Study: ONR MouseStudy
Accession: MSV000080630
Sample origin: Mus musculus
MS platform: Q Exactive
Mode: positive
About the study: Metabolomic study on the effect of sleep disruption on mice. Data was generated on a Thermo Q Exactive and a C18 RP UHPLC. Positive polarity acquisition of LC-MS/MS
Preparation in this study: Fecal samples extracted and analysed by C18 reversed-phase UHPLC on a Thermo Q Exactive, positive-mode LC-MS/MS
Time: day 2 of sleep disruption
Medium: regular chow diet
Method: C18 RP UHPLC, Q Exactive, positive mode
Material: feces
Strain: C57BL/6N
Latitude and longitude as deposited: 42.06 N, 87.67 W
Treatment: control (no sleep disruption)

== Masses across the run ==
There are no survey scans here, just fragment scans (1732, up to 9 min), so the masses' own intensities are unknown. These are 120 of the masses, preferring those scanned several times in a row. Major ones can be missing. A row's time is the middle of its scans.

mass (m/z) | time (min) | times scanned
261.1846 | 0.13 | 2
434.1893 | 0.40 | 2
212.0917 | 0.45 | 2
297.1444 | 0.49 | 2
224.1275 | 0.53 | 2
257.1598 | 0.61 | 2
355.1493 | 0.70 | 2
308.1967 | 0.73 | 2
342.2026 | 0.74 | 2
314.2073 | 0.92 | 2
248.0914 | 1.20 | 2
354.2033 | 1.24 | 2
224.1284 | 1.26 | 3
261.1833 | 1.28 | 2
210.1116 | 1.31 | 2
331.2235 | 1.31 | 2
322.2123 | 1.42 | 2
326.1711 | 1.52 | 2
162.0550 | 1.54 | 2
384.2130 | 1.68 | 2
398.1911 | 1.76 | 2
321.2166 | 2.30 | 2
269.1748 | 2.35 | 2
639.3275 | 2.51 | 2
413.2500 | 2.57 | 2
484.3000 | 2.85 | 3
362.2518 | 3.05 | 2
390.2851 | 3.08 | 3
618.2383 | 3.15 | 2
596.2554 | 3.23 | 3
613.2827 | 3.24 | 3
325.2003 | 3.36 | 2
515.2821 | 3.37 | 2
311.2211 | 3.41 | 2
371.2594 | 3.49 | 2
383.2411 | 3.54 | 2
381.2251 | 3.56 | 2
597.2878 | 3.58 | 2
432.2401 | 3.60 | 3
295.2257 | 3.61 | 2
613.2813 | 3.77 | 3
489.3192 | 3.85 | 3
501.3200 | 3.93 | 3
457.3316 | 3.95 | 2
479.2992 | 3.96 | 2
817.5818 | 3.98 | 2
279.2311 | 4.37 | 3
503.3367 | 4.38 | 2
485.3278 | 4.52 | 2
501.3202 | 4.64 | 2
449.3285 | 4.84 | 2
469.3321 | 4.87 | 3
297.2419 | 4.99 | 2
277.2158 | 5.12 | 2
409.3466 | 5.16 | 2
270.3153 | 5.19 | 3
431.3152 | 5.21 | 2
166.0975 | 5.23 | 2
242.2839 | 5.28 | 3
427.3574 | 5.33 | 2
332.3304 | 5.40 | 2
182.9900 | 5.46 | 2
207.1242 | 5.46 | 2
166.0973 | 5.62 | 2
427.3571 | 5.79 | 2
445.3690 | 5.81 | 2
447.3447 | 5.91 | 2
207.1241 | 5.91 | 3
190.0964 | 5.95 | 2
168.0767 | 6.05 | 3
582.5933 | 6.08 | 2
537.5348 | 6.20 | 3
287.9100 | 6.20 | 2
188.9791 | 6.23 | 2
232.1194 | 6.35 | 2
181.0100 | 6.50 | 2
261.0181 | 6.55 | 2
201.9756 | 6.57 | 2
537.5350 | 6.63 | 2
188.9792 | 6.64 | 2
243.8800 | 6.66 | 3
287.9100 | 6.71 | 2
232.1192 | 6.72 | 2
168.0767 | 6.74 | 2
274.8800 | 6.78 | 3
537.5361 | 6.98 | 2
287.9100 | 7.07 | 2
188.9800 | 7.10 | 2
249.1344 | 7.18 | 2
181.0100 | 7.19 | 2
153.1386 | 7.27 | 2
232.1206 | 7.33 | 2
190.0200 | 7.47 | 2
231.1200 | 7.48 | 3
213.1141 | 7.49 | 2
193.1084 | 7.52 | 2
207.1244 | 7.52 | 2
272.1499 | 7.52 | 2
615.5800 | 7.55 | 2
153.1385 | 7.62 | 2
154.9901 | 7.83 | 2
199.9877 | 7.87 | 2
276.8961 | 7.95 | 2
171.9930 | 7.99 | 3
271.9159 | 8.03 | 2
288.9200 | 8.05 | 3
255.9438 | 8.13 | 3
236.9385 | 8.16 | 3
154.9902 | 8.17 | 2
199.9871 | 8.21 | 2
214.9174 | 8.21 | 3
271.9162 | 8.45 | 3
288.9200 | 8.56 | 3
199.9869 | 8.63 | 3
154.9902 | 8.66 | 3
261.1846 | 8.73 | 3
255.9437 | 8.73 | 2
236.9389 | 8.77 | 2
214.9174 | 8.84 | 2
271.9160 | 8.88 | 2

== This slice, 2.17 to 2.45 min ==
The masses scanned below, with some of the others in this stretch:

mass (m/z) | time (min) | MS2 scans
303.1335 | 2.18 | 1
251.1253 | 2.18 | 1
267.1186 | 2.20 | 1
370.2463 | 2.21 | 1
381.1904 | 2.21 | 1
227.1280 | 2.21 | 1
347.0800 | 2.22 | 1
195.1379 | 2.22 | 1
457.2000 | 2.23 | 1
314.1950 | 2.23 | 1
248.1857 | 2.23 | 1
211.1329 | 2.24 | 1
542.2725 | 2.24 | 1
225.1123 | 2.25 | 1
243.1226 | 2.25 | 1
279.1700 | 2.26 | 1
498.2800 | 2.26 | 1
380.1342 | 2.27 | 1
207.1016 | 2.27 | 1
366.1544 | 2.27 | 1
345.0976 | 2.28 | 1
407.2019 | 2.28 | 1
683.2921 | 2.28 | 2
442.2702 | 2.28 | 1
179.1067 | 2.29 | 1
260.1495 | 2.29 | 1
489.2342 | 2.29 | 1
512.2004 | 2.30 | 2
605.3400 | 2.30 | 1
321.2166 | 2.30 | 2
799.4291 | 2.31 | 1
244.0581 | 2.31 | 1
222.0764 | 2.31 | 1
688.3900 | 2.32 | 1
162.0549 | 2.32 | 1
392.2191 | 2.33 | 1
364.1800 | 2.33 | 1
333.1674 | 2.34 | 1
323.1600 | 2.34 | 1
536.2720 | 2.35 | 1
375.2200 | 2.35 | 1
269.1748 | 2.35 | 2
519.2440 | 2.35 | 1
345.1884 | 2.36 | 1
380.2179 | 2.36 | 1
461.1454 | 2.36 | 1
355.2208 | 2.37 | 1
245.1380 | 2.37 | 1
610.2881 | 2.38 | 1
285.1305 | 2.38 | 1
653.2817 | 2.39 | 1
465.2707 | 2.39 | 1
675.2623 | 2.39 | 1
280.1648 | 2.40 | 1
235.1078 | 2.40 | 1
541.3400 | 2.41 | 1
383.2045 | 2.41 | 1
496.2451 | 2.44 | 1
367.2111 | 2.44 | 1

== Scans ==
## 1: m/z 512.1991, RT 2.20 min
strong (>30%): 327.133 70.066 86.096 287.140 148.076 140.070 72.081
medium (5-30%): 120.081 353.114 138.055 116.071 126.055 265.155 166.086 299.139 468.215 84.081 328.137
Tentative composition C26H30N3O8+. A better scan would help confirm this. Estimated probability 0.70.
Fragment ions:
70.066: C4H8N+
72.081: C4H10N+
84.081: C5H10N+
86.096: C5H12N+
116.071: C5H10NO2+
120.081: C8H10N+
126.055: C6H8NO2+
138.055: C7H8NO2+
140.070: C7H10NO2+
148.076: C9H10NO+
166.086: C9H12NO2+
265.155: C14H21N2O3+
287.140: C16H19N2O3+
299.139: C17H19N2O3+
327.133: C18H19N2O4+ (C8H11NO4 lost)
353.114: C19H17N2O5+ (C7H13NO3 lost)
468.215: C25H30N3O6+ (CO2 lost)

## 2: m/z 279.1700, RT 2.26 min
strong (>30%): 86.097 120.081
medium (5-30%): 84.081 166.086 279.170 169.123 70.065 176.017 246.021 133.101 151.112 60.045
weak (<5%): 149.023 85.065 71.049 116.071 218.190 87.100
[M+H]+ of C15H22N2O3. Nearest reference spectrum H-Leu-Phe-OH, CC(C)CC(N)C(=O)NC(Cc1ccccc1)C(=O)O; the fit is partial, so an isomer is as likely.
Fragment ions:
60.045: C2H6NO+
70.065: C4H8N+
84.081: C5H10N+ (C10H13NO3 lost)
86.097: C5H12N+ (C10H11NO3 lost)
116.071: C5H10NO2+ (C10H13NO lost)
120.081: C8H10N+ (C7H13NO3 lost)
149.023: C8H5O3+ (C7H18N2 lost)
166.086: C9H12NO2+ (C6H11NO lost)
279.170: C15H23N2O3+ (precursor)

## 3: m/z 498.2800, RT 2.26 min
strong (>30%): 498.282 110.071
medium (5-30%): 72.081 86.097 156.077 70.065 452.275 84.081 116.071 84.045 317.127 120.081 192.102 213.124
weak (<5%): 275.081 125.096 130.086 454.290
Neutral losses: CO2 to 454.290, CH2O2 to 452.275. Formula candidates: C24H40N3O8+ 0.56. The first would be C24H39N3O8 as [M+H]+. Under C24H40N3O8+: fragment formulas: 454.290 C23H40N3O6+, 452.275 C23H38N3O6+, 213.124 C10H17N2O3+, 192.102 C11H14NO2+, 156.077 C6H10N3O2+, 130.086 C6H12NO2+, 125.096 C8H13O+, 120.081 C8H10N+, 116.071 C5H10NO2+, 110.071 C5H8N3+, 86.097 C5H12N+, 84.081 C5H10N+, 84.045 C4H6NO+, 72.081 C4H10N+, 70.065 C4H8N+.

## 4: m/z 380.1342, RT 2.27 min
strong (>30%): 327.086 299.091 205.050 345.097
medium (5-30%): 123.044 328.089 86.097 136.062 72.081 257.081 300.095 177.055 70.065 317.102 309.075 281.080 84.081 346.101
The ion is C18H22NO8+. Estimated probability 0.97.
Fragment ions:
123.044: C7H7O2+
177.055: C10H9O3+
205.050: C11H9O4+ (C7H13NO4 lost)
257.081: C15H13O4+ (C3H9NO4 lost)
281.080: C17H13O4+
299.091: C17H15O5+
309.075: C18H13O5+
317.102: C17H17O6+ (CH5NO2 lost)
327.086: C18H15O6+ (2 H2O + NH3 lost)
345.097: C18H17O7+ (H2O + NH3 lost)

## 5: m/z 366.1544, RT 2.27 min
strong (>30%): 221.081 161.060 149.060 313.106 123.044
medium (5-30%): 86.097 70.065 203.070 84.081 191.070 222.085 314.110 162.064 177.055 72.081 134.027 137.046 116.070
The ion is C18H24NO7+. Estimated probability 1.00.
Fragment ions:
123.044: C7H7O2+
149.060: C9H9O2+
161.060: C10H9O2+
177.055: C10H9O3+ (C8H15NO4 lost)
191.070: C11H11O3+ (C7H13NO4 lost)
203.070: C12H11O3+ (C6H13NO4 lost)
221.081: C12H13O4+ (C6H11NO3 lost)
313.106: C18H17O5+ (2 H2O + NH3 lost)

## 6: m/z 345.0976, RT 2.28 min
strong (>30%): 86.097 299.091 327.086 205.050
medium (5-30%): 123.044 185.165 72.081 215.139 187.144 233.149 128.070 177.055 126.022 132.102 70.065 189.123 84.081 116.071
By mass alone: 116.071 C5H10NO2+, 86.097 C5H12N+, 84.081 C5H10N+, 72.081 C4H10N+, 70.065 C4H8N+. Commonly read as 86.097 (leucine or isoleucine immonium), though other structures fit. Formula candidates: C16H19ClN2NaO3+ 0.13.

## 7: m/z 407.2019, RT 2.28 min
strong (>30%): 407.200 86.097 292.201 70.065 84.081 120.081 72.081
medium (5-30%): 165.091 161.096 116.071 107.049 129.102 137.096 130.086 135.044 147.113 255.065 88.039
By mass alone: 120.081 C8H10N+, 116.071 C5H10NO2+, 88.039 C3H6NO2+, 86.097 C5H12N+, 84.081 C5H10N+, 72.081 C4H10N+, 70.065 C4H8N+. Commonly read as 120.081 (phenylalanine immonium), 86.097 (leucine or isoleucine immonium), 84.081 (lysine or pipecolate immonium), though other structures fit.

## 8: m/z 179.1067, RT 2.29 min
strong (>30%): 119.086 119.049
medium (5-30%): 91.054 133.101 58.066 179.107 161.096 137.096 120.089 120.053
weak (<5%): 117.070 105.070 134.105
C11H15O2+; most likely C11H14O2 as [M+H]+. No structure assigned. Estimated probability 0.76.
Fragment ions:
91.054: C7H7+ (C4H8O2 lost)
105.070: C8H9+ (C3H6O2 lost)
117.070: C9H9+ (C2H6O2 lost)
119.049: C8H7O+ (C3H8O lost)
119.086: C9H11+ (C2H4O2 lost)
133.101: C10H13+ (CH2O2 lost)
137.096: C9H13O+ (C2H2O lost)
161.096: C11H13O+ (H2O lost)
179.107: C11H15O2+ (precursor)

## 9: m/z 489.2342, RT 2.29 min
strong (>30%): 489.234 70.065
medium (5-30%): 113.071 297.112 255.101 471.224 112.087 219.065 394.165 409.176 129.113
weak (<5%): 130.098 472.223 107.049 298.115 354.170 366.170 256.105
Tentative composition C24H33N4O7+. A better scan would help confirm this. Estimated probability 0.69.
Fragment ions:
70.065: C4H8N+
107.049: C7H7O+
112.087: C5H10N3+
113.071: C5H9N2O+
129.113: C5H13N4+
130.098: C5H12N3O+
255.101: C16H15O3+
297.112: C18H17O4+ (C6H16N4O3 lost)
354.170: C21H24NO4+ (C3H9N3O3 lost)
366.170: C22H24NO4+ (C2H9N3O3 lost)
394.165: C23H24NO5+
409.176: C23H25N2O5+
471.224: C24H31N4O6+ (H2O lost)
489.234: C24H33N4O7+ (precursor)

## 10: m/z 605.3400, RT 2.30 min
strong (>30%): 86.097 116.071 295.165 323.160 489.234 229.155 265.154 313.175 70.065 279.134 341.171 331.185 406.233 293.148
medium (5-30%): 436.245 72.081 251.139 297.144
C27H49N4O11+; most likely C27H48N4O11 as [M+H]+. No structure assigned. Estimated probability 0.91.
Fragment ions:
70.065: C4H8N+
72.081: C4H10N+
86.097: C5H12N+
116.071: C5H10NO2+
229.155: C11H21N2O3+
251.139: C13H19N2O3+
265.154: C14H21N2O3+
279.134: C14H19N2O4+
293.148: C15H21N2O4+
295.165: C15H23N2O4+
297.144: C14H21N2O5+
313.175: C15H25N2O5+
323.160: C16H23N2O5+
331.185: C15H27N2O6+
341.171: C16H25N2O6+
436.245: C24H36O7+•

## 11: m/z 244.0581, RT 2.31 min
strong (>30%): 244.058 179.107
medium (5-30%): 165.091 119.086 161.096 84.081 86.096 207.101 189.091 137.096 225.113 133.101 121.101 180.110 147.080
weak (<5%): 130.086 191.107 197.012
The ion is C11H11NNaO4+. This ion alone may not settle the call.

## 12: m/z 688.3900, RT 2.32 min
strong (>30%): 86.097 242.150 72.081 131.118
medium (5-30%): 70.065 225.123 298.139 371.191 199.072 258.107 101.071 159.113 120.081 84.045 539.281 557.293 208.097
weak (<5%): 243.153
C30H54N7O11+; most likely C30H53N7O11 as [M+H]+. No structure assigned. Estimated probability 0.75.
Fragment ions:
70.065: C4H8N+
72.081: C4H10N+
84.045: C4H6NO+
86.097: C5H12N+
101.071: C4H9N2O+
120.081: C8H10N+
131.118: C6H15N2O+
159.113: C7H15N2O2+
208.097: C11H14NO3+
225.123: C11H17N2O3+
242.150: C11H20N3O3+
258.107: C10H16N3O5+
539.281: C24H39N6O8+ (C6H15NO3 lost)

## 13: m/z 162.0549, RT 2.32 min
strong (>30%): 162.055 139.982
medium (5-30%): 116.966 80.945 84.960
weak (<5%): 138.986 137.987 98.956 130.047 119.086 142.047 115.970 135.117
Tentative composition C9H8NO2+. Possibly formed in the source.

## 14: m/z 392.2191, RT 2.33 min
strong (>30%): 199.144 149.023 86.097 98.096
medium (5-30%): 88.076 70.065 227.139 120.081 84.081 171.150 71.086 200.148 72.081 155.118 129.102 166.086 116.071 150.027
Tentative composition C20H30N3O5+. Estimated probability 0.62.
Fragment ions:
70.065: C4H8N+
71.086: C5H11+
72.081: C4H10N+
84.081: C5H10N+
86.097: C5H12N+
88.076: C4H10NO+
98.096: C6H12N+
116.071: C5H10NO2+
120.081: C8H10N+
129.102: C6H13N2O+
149.023: C8H5O3+
155.118: C8H15N2O+
166.086: C9H12NO2+
171.150: C9H19N2O+
199.144: C10H19N2O2+ (C10H11NO3 lost)
227.139: C11H19N2O3+ (C9H11NO2 lost)

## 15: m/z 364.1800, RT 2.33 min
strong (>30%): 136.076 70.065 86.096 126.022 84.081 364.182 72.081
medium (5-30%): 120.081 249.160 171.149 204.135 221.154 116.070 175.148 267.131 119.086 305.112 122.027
By mass alone: 120.081 C8H10N+, 119.086 C9H11+, 116.070 C5H10NO2+, 86.096 C5H12N+, 84.081 C5H10N+, 72.081 C4H10N+, 70.065 C4H8N+. Commonly read as 120.081 (phenylalanine immonium), 86.096 (leucine or isoleucine immonium), 84.081 (lysine or pipecolate immonium), though other structures fit.

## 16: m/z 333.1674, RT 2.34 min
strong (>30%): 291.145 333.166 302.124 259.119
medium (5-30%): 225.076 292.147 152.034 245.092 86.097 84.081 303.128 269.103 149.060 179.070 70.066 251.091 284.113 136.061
By mass alone: 86.097 C5H12N+, 84.081 C5H10N+, 70.066 C4H8N+. Formula candidates: C14H25N2O7+ 0.19.

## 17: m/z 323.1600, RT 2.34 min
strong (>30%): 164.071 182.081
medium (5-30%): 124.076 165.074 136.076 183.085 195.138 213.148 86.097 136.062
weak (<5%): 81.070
Tentative composition C16H23N2O5+. Estimated probability 0.51.
Fragment ions:
86.097: C5H12N+
124.076: C7H10NO+ (C9H13NO4 lost)
136.076: C8H10NO+ (C8H13NO4 lost)
164.071: C9H10NO2+ (C7H13NO3 lost)
182.081: C9H12NO3+ (C7H11NO2 lost)
195.138: C12H19O2+ (C4H4N2O3 lost)
213.148: C12H21O3+ (C4H2N2O2 lost)

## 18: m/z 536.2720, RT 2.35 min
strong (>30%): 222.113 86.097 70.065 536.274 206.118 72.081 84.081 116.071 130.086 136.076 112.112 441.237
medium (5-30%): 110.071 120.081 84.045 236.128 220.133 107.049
By mass alone: 120.081 C8H10N+, 116.071 C5H10NO2+, 112.112 C7H14N+, 86.097 C5H12N+, 84.081 C5H10N+, 84.045 C4H6NO+, 72.081 C4H10N+, 70.065 C4H8N+. Commonly read as 120.081 (phenylalanine immonium), 86.097 (leucine or isoleucine immonium), 84.081 (lysine or pipecolate immonium), though other structures fit.

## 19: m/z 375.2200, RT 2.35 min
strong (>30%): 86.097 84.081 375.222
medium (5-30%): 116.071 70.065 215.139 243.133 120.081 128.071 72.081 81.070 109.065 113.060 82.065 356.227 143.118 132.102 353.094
By mass alone: 120.081 C8H10N+, 116.071 C5H10NO2+, 86.097 C5H12N+, 84.081 C5H10N+, 82.065 C5H8N+, 81.070 C6H9+, 72.081 C4H10N+, 70.065 C4H8N+. Commonly read as 120.081 (phenylalanine immonium), 86.097 (leucine or isoleucine immonium), 84.081 (lysine or pipecolate immonium), though other structures fit.

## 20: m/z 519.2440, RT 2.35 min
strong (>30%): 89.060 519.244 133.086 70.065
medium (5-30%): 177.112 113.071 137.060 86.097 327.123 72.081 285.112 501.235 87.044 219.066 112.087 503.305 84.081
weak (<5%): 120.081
By mass alone: 113.071 C5H9N2O+, 89.060 C4H9O2+, 87.044 C4H7O2+, 86.097 C5H12N+, 84.081 C5H10N+, 72.081 C4H10N+, 70.065 C4H8N+. Commonly read as 89.060 (polyethylene glycol unit), 70.065 (proline immonium), though other structures fit. Formula candidates: C25H35N4O8+ 0.19.

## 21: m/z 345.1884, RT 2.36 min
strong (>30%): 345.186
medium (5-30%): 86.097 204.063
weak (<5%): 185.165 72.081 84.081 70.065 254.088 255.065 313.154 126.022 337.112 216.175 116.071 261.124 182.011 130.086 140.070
By mass alone: 116.071 C5H10NO2+, 86.097 C5H12N+, 84.081 C5H10N+, 72.081 C4H10N+, 70.065 C4H8N+. Commonly read as 86.097 (leucine or isoleucine immonium), 84.081 (lysine or pipecolate immonium), 70.065 (proline immonium), though other structures fit.

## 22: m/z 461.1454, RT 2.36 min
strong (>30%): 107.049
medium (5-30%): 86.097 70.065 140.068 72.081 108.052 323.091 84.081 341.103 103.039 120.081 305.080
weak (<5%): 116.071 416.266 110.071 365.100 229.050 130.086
By mass alone: 120.081 C8H10N+, 103.039 C4H7O3+, 86.097 C5H12N+, 84.081 C5H10N+, 72.081 C4H10N+, 70.065 C4H8N+. Commonly read as 86.097 (leucine or isoleucine immonium), though other structures fit.

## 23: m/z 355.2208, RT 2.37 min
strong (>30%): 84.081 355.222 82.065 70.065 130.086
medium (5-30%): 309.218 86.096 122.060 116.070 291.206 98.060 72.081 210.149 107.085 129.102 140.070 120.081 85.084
C18H31N2O5+; most likely C18H30N2O5 as [M+H]+. No structure assigned. Estimated probability 0.70.
Fragment ions:
70.065: C4H8N+
72.081: C4H10N+
82.065: C5H8N+
84.081: C5H10N+
86.096: C5H12N+
98.060: C5H8NO+
107.085: C8H11+
116.070: C5H10NO2+
120.081: C8H10N+
122.060: C7H8NO+
129.102: C6H13N2O+
130.086: C6H12NO2+
140.070: C7H10NO2+
210.149: C12H20NO2+ (C6H11NO3 lost)
291.206: C17H27N2O2+ (CH2O2 + H2O lost)
309.218: C17H29N2O3+ (CH2O2 lost)
355.222: C18H31N2O5+ (precursor)

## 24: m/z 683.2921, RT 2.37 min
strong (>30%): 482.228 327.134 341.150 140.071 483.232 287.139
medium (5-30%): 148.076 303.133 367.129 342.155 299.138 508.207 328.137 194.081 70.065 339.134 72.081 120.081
By mass alone: 120.081 C8H10N+, 72.081 C4H10N+, 70.065 C4H8N+.

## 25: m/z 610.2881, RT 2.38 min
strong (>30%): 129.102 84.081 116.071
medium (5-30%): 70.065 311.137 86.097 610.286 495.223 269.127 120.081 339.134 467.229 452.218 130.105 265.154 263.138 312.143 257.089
C31H40N5O8+; most likely C31H39N5O8 as [M+H]+. No structure assigned. Estimated probability 0.96.
Fragment ions:
70.065: C4H8N+
84.081: C5H10N+
86.097: C5H12N+
116.071: C5H10NO2+
120.081: C8H10N+
129.102: C6H13N2O+
257.089: C9H13N4O5+
263.138: C14H19N2O3+
265.154: C14H21N2O3+
339.134: C19H19N2O4+
452.218: C25H30N3O5+ (C6H10N2O3 lost)
467.229: C25H31N4O5+ (C6H9NO3 lost)
495.223: C26H31N4O6+ (C5H9NO2 lost)
610.286: C31H40N5O8+ (precursor)

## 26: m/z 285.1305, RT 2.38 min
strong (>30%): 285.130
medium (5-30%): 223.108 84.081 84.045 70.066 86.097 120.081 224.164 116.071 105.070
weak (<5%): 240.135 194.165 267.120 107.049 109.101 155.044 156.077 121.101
Neutral losses: H2O to 267.120. By mass alone: 120.081 C8H10N+, 116.071 C5H10NO2+, 109.101 C8H13+, 105.070 C8H9+, 86.097 C5H12N+, 84.081 C5H10N+, 84.045 C4H6NO+, 70.066 C4H8N+. Commonly read as 120.081 (phenylalanine immonium), 86.097 (leucine or isoleucine immonium), 84.081 (lysine or pipecolate immonium), though other structures fit.

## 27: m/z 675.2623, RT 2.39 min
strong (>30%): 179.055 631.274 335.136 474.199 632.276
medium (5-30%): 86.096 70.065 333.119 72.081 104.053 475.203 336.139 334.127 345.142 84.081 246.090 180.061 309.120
Neutral losses: CO2 to 631.274. By mass alone: 86.096 C5H12N+, 84.081 C5H10N+, 72.081 C4H10N+, 70.065 C4H8N+. Commonly read as 86.096 (leucine or isoleucine immonium), 70.065 (proline immonium), though other structures fit.

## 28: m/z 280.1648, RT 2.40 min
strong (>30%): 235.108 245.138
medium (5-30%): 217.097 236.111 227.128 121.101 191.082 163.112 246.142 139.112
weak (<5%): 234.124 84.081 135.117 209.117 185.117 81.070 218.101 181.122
Tentative composition C14H22N3O3+. Estimated probability 0.66.
Fragment ions:
139.112: C9H15O+ (C5H7N3O2 lost)
163.112: C11H15O+ (C3H7N3O2 lost)
191.082: C10H11N2O2+ (C4H11NO lost)
217.097: C12H13N2O2+
227.128: C10H17N3O3+•
234.124: C12H16N3O2+ (C2H6O lost)
235.108: C12H15N2O3+ (C2H7N lost)

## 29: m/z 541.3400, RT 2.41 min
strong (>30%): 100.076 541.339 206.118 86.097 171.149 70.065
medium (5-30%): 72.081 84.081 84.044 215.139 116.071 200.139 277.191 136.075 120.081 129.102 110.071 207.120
Tentative composition C30H45N4O5+. Estimated probability 0.68.
Chance of each structure for C30H44N4O5 [M+H]+:
CC(=O)NCCCNCCCCN(CCCNC(=O)CCc1ccc(O)cc1)C(=O)CCc1ccc(O)cc1 (in silico), p=11%
not listed, p=89%
Fragment ions:
70.065: C4H8N+
72.081: C4H10N+
84.044: C4H6NO+
84.081: C5H10N+
86.097: C5H12N+
100.076: C5H10NO+
110.071: C5H8N3+
116.071: C5H10NO2+
120.081: C8H10N+
129.102: C6H13N2O+
136.075: C8H10NO+
171.149: C9H19N2O+
200.139: C9H18N3O2+
206.118: C12H16NO2+
215.139: C10H19N2O3+
277.191: C16H25N2O2+
541.339: C30H45N4O5+ (precursor)

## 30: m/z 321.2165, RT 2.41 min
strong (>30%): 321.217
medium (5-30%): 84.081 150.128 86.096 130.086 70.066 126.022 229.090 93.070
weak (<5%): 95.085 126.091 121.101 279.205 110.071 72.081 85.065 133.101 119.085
Tentative composition C18H29N2O3+. A better scan would help confirm this. Estimated probability 0.59.
Fragment ions:
70.066: C4H8N+
72.081: C4H10N+
84.081: C5H10N+
85.065: C5H9O+
86.096: C5H12N+
93.070: C7H9+
95.085: C7H11+
119.085: C9H11+
126.091: C7H12NO+ (C11H17NO2 lost)
130.086: C6H12NO2+ (C12H17NO lost)
133.101: C10H13+ (C8H16N2O3 lost)
150.128: C10H16N+ (C8H13NO3 lost)
279.205: C16H27N2O2+ (C2H2O lost)
321.217: C18H29N2O3+ (precursor)

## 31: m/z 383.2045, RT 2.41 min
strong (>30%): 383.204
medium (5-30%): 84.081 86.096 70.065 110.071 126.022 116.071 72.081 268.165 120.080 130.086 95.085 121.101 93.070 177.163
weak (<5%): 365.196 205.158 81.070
Neutral losses: H2O to 365.196. By mass alone: 120.080 C8H10N+, 116.071 C5H10NO2+, 95.085 C7H11+, 93.070 C7H9+, 86.096 C5H12N+, 84.081 C5H10N+, 81.070 C6H9+, 72.081 C4H10N+, 70.065 C4H8N+. Commonly read as 120.080 (phenylalanine immonium), 86.096 (leucine or isoleucine immonium), 84.081 (lysine or pipecolate immonium), though other structures fit. Formula candidates: C14H32N4O6P+ 0.24.

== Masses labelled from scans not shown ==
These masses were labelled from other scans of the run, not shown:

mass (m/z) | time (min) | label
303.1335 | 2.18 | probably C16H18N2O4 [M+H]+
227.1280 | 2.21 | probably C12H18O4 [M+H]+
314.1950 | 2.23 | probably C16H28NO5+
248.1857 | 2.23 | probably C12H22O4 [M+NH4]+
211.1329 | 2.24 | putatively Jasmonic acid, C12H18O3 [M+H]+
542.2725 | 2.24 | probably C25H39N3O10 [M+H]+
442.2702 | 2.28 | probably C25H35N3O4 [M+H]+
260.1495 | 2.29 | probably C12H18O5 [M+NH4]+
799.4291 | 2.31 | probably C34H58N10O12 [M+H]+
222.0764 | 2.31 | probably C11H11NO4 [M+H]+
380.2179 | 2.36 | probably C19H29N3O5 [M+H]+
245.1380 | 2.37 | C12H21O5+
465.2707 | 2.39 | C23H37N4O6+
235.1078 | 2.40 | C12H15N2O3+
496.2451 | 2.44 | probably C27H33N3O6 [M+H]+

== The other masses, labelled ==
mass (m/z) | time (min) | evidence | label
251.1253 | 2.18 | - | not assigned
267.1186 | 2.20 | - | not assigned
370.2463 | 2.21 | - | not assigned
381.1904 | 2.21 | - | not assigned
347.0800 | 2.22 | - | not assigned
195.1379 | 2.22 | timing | probably [M+H-2H2O]+ of the molecule that gives 248.1857 (C12H22O4)
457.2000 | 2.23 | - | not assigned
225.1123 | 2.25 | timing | probably [M+H-H2O]+ of the molecule that gives 260.1495 (C12H18O5)
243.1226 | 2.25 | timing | probably [M+H]+ of the molecule that gives 260.1495 (C12H18O5)
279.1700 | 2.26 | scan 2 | tentatively H-Leu-Phe-OH or an isomer, C15H22N2O3 [M+H]+
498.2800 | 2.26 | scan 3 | not assigned
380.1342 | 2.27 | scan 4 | C18H22NO8+
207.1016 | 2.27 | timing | probably [M+H-2H2O]+ of the molecule that gives 260.1495 (C12H18O5)
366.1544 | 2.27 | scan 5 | C18H24NO7+
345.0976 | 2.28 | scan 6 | not assigned
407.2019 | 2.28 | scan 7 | not assigned
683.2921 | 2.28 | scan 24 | not assigned
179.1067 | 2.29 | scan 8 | probably C11H14O2 [M+H]+
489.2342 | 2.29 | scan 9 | tentatively C24H33N4O7+
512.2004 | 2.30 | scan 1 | tentatively C26H30N3O8+
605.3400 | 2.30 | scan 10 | probably C27H48N4O11 [M+H]+
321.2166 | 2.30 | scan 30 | tentatively C18H29N2O3+
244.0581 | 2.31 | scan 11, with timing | probably [M+Na]+ of the molecule that gives 222.0764 (C11H11NO4)
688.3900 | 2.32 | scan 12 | probably C30H53N7O11 [M+H]+
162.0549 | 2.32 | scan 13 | tentatively C9H8NO2+
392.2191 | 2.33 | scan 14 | tentatively C20H30N3O5+
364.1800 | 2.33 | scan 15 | not assigned
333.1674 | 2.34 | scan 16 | not assigned
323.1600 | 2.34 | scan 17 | tentatively C16H23N2O5+
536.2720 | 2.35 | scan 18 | not assigned
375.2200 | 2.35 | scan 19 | not assigned
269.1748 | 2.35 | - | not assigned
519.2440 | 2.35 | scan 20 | not assigned
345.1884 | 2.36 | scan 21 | not assigned
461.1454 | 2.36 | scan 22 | not assigned
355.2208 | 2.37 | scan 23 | probably C18H30N2O5 [M+H]+
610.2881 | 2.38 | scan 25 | probably C31H39N5O8 [M+H]+
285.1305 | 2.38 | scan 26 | not assigned
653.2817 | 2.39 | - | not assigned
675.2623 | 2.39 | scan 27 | not assigned
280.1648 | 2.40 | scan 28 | tentatively C14H22N3O3+
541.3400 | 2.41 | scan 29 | tentatively C30H45N4O5+
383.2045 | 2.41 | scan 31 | not assigned
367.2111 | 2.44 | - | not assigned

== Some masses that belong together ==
- At 2.23 min, 2 masses probably come from one molecule, C12H22O4: 248.1857 [M+NH4]+ and 195.1379 [M+H-2H2O]+.
- At 2.29 min, 4 masses probably come from one molecule, C12H18O5: 260.1495 [M+NH4]+, 243.1226 [M+H]+, 225.1123 [M+H-H2O]+ and 207.1016 [M+H-2H2O]+.
- At 2.31 min, 2 masses probably come from one molecule, C11H11NO4: 222.0764 [M+H]+ and 244.0581 [M+Na]+.